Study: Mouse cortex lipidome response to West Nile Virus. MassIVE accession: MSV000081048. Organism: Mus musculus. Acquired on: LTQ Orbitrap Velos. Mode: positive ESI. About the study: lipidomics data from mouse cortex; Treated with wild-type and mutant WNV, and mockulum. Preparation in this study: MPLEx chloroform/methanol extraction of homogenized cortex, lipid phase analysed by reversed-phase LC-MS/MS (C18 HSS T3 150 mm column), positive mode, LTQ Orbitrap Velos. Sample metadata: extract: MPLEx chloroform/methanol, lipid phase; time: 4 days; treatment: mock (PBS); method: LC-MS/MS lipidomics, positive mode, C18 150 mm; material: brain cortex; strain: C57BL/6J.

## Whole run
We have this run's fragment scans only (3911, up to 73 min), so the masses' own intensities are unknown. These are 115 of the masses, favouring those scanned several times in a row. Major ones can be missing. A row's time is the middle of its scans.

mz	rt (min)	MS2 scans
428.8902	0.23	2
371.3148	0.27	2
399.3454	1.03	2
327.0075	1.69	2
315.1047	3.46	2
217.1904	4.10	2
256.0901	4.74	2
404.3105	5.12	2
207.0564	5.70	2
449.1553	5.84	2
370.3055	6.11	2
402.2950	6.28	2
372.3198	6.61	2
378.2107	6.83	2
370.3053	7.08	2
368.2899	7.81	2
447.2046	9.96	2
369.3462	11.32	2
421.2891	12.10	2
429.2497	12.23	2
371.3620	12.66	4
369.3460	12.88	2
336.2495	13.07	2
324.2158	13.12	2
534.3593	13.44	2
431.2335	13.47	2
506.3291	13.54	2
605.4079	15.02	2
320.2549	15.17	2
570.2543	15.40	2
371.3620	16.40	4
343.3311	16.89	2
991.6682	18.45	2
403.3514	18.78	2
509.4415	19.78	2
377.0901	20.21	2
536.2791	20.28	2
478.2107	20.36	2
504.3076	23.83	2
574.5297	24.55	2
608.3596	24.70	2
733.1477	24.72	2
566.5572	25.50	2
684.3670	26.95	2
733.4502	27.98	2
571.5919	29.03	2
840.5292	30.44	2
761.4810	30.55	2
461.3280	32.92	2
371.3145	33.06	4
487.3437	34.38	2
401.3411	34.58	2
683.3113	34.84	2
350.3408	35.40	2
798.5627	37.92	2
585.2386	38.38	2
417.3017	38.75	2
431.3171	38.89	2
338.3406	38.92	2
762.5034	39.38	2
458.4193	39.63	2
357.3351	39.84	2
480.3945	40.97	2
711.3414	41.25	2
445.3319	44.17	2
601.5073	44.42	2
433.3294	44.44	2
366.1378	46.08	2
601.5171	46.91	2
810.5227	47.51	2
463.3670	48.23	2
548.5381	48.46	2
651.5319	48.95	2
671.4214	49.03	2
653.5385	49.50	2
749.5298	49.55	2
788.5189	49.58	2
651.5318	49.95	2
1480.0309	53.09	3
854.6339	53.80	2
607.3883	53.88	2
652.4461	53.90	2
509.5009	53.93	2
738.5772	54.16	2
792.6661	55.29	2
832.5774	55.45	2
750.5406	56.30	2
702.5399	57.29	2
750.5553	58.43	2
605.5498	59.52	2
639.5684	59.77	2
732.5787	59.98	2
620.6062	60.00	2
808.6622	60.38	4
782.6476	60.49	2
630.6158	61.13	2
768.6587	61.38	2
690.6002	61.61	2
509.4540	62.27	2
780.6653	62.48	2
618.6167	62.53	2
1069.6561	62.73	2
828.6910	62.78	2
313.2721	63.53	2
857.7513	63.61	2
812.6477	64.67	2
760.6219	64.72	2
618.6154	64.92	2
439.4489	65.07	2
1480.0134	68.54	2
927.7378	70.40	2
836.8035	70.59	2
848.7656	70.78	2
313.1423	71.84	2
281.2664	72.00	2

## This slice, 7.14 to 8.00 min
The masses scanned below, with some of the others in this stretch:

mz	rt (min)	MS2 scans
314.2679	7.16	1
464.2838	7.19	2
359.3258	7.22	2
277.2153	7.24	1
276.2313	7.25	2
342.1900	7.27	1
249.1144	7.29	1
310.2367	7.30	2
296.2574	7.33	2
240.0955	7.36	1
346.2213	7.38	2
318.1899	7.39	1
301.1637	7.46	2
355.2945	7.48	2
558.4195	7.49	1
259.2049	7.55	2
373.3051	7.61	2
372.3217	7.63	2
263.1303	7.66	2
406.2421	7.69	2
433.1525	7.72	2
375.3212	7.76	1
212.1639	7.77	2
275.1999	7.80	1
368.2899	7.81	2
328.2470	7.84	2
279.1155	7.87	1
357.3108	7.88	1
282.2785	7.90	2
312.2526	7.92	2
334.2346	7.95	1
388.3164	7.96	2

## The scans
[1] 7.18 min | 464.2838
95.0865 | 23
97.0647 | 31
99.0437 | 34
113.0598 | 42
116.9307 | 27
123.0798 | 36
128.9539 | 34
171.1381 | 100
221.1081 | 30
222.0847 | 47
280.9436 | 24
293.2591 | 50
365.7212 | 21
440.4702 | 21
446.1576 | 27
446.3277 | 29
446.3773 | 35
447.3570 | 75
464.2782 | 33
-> Fragments with one fitting formula: 171.1381 C10H19O2+, 113.0598 C6H9O2+, 97.0647 C6H9O+.

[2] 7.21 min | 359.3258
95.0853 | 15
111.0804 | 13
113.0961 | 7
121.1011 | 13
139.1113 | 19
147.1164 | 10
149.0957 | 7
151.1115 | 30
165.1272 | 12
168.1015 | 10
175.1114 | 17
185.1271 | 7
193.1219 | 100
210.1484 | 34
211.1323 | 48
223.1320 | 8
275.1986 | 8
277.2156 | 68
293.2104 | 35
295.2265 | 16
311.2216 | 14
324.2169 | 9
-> Fragments with one fitting formula: 147.1164 C11H15+, 121.1011 C9H13+, 113.0961 C7H13O+, 111.0804 C7H11O+, 95.0853 C7H11+.

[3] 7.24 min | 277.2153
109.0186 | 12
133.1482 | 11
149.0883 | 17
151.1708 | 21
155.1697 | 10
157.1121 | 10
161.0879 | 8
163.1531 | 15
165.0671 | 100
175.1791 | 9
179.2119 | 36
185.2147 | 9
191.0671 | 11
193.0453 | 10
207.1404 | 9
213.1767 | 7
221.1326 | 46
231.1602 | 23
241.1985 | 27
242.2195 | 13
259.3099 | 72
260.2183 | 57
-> Tentative composition C18H29O2+. Much of the strong signal is not assigned to this ion.

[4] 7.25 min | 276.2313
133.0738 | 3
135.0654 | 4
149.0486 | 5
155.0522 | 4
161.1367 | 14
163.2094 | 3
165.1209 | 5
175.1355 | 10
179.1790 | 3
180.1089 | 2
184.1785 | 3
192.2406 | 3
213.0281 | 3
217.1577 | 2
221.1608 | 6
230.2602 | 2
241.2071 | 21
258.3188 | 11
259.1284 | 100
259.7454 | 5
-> Composition C18H30NO+; not identified further. This scan alone may not settle the call. Much of the strong signal is not assigned to this ion.

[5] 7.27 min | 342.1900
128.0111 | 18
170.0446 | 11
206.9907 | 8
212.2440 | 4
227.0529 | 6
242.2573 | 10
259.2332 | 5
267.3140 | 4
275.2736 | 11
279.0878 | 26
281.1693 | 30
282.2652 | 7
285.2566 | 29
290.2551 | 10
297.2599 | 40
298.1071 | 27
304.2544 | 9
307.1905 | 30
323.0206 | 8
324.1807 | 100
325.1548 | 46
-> Tentative composition C17H28NO6+.

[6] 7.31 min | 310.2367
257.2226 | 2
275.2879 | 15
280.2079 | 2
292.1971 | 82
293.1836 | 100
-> Tentative composition C18H32NO3+. Much of the strong signal is not assigned to this ion.

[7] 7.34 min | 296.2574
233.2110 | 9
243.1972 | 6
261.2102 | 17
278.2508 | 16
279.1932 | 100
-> Composition C18H34NO2+; not identified further. Much of the strong signal is not assigned to this ion.

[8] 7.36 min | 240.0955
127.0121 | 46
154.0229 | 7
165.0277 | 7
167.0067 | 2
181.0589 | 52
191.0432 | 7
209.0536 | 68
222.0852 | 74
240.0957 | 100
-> Losses from the precursor: H2O to 222.0852, CH5N to 209.0536.

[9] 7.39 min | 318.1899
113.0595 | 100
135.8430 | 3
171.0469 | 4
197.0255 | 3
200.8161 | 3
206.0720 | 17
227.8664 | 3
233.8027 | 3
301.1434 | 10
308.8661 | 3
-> Tentative composition C15H28NO6+. Estimated probability 0.57.
Peak assignments:
- 113.0595 C6H9O2+

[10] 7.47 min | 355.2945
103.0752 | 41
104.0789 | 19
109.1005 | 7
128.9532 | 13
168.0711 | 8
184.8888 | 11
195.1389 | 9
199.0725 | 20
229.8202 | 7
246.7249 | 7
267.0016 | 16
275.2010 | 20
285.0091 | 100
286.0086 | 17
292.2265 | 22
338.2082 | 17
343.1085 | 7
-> Reads as siloxane background ion. Estimated probability 0.95.

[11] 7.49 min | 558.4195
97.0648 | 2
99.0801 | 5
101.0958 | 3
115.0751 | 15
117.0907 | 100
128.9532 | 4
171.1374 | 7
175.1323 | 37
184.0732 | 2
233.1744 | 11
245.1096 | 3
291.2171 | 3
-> Tentatively PPG (9), CC(O)COC(C)COC(C)COC(C)COC(C)COC(C)COC(C)COC(C)COC(C)CO (C27H56O10, [M+NH4]+). Estimated probability 0.66. Likely class: Organooxygen compounds.
Structure candidates for C27H56O10 [M+NH4]+, most likely first:
- 0.66 PPG (9), CC(O)COC(C)COC(C)COC(C)COC(C)COC(C)COC(C)COC(C)COC(C)CO
- 0.34 other
Peak assignments:
- 99.0801 C6H11O+
- 115.0751 C6H11O2+
- 117.0907 C6H13O2+
- 171.1374 C10H19O2+
- 175.1323 C9H19O3+
- 233.1744 C12H25O4+

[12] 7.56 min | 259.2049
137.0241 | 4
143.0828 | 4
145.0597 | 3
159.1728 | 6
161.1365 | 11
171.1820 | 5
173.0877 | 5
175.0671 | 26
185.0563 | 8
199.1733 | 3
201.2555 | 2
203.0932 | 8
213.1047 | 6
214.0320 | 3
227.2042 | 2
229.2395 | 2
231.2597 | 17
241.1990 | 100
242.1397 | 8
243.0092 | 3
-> Tentative composition C18H27O+. This scan alone may not settle the call. Much of the strong signal is not assigned to this ion.

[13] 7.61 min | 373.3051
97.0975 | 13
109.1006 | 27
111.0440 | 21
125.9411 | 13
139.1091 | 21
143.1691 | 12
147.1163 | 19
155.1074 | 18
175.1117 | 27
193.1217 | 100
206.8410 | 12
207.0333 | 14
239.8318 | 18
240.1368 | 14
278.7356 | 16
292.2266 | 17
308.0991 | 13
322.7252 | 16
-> Tentative formulas, best first: C20H41N2O4+, score 0.33. Fragments with one fitting formula: 147.1163 C11H15+, 111.0440 C6H7O2+, 109.1006 C8H13+.

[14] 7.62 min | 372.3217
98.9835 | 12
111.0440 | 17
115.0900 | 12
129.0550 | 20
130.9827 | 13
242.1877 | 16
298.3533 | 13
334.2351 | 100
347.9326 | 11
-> Fragments with one fitting formula: 129.0550 C6H9O3+, 111.0440 C6H7O2+.

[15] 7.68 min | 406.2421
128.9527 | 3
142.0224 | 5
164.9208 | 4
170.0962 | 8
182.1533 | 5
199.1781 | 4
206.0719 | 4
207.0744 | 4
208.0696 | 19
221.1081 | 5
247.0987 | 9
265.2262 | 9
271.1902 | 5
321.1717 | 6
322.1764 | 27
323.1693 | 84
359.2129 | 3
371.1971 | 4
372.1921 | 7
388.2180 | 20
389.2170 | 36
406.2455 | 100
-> Losses from the precursor: NH3 to 389.2170. Fragments with one fitting formula: 170.0962 C12H12N+.

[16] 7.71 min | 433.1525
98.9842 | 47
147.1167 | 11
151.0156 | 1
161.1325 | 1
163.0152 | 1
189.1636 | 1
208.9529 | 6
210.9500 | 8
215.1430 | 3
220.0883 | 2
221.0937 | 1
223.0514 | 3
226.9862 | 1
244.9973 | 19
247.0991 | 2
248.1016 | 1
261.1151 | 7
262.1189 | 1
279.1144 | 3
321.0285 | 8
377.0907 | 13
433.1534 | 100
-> Losses from the precursor: C4H8 to 377.0907. Fragments with one fitting formula: 147.1167 C11H15+.

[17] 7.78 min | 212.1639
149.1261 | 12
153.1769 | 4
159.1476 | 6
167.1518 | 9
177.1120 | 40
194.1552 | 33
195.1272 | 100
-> Composition C12H22NO2+; not identified further. This scan alone may not settle the call.

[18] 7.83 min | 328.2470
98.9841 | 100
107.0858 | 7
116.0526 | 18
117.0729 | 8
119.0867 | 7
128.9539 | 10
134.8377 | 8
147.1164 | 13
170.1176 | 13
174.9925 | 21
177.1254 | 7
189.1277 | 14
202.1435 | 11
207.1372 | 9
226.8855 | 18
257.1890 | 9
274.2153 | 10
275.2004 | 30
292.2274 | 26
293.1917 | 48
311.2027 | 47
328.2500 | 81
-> Tentative composition C18H34NO4+.

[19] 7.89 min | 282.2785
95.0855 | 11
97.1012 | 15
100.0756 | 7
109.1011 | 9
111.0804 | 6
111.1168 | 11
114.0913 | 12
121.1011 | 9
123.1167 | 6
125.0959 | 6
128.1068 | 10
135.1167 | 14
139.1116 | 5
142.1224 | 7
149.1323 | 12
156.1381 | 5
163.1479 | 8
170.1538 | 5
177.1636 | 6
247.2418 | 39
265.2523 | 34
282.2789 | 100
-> Tentatively the lipid FA 18:1 amide (C18H35NO, [M+H]+). Estimated probability 0.50.
Peak assignments:
- 95.0855 C7H11+
- 97.1012 C7H13+
- 100.0756 C5H10NO+
- 109.1011 C8H13+
- 111.0804 C7H11O+
- 111.1168 C8H15+
- 114.0913 C6H12NO+
- 121.1011 C9H13+
- 123.1167 C9H15+
- 125.0959 C8H13O+
- 128.1068 C7H14NO+
- 135.1167 C10H15+
- 139.1116 C9H15O+
- 142.1224 C8H16NO+
- 149.1323 C11H17+
- 156.1381 C9H18NO+
- 170.1538 C10H20NO+
- 247.2418 C18H31+ (loss of H2O + NH3)
- 265.2523 C18H33O+ (loss of NH3)
- 282.2789 precursor

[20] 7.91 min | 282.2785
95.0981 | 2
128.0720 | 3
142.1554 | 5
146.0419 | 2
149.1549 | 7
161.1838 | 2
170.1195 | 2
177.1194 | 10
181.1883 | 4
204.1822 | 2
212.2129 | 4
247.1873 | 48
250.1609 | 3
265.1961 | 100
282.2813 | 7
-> Composition C18H36NO+; not identified further. This scan alone may not settle the call. Much of the strong signal is not assigned to this ion.

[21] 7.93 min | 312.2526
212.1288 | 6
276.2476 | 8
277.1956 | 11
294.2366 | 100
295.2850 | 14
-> Composition C18H34NO3+; not identified further. This scan alone may not settle the call. Much of the strong signal is not assigned to this ion.

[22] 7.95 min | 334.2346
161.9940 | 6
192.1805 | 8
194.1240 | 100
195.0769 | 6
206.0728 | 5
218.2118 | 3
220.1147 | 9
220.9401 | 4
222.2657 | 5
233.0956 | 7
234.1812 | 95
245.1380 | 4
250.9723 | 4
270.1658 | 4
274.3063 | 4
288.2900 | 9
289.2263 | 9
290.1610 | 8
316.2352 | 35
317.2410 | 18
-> Composition C18H33NNaO3+; not identified further. This ion alone may not settle the call.

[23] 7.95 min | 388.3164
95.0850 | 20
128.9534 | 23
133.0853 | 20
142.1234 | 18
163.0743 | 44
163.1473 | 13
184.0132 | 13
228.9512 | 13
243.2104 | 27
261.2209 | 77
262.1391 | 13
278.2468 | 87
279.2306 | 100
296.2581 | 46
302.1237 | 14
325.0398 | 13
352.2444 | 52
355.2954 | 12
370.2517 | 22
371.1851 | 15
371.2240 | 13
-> Tentative composition C25H42NO2+. Estimated probability 0.63.
Peak assignments:
- 95.0850 C7H11+
- 142.1234 C8H16NO+
- 163.0743 C10H11O2+
- 163.1473 C12H19+
- 243.2104 C18H27+
- 261.2209 C18H29O+
- 278.2468 C18H32NO+
- 279.2306 C18H31O2+
- 296.2581 C18H34NO2+ (loss of C7H8)

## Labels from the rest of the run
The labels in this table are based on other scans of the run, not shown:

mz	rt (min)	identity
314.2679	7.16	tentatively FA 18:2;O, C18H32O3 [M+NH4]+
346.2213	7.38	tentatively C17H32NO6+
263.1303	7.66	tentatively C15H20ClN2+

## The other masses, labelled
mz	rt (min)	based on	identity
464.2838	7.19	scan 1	not assigned
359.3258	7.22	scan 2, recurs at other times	not assigned (perhaps background, or a peak's tail)
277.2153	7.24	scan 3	tentatively C18H29O2+ (the spectrum may be mixed)
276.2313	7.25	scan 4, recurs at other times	probably C18H30NO+ (the spectrum may be mixed) (perhaps background, or a peak's tail)
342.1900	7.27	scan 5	tentatively C17H28NO6+
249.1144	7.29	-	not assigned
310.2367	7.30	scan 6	tentatively C18H32NO3+ (the spectrum may be mixed)
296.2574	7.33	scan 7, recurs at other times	probably C18H34NO2+ (the spectrum may be mixed) (perhaps background, or a peak's tail)
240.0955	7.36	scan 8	not assigned
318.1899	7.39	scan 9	tentatively C15H28NO6+
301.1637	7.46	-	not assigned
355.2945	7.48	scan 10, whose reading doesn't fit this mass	not assigned
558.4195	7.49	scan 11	tentatively PPG (9), C27H56O10 [M+NH4]+, usually a lab contaminant
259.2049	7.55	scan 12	tentatively C18H27O+ (the spectrum may be mixed)
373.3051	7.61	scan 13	not assigned
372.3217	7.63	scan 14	not assigned
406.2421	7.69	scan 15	not assigned
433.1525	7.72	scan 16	not assigned
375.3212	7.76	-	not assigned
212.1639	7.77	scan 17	probably C12H22NO2+
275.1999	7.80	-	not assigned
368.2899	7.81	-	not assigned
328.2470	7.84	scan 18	tentatively C18H34NO4+
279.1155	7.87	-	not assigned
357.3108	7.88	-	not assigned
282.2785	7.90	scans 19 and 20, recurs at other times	tentatively FA 18:1 amide, C18H35NO [M+H]+, usually a lab contaminant (perhaps background, or a peak's tail)
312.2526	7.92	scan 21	probably C18H34NO3+ (the spectrum may be mixed)
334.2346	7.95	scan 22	probably C18H33NNaO3+
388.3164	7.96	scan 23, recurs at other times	tentatively C25H42NO2+ (perhaps background, or a peak's tail)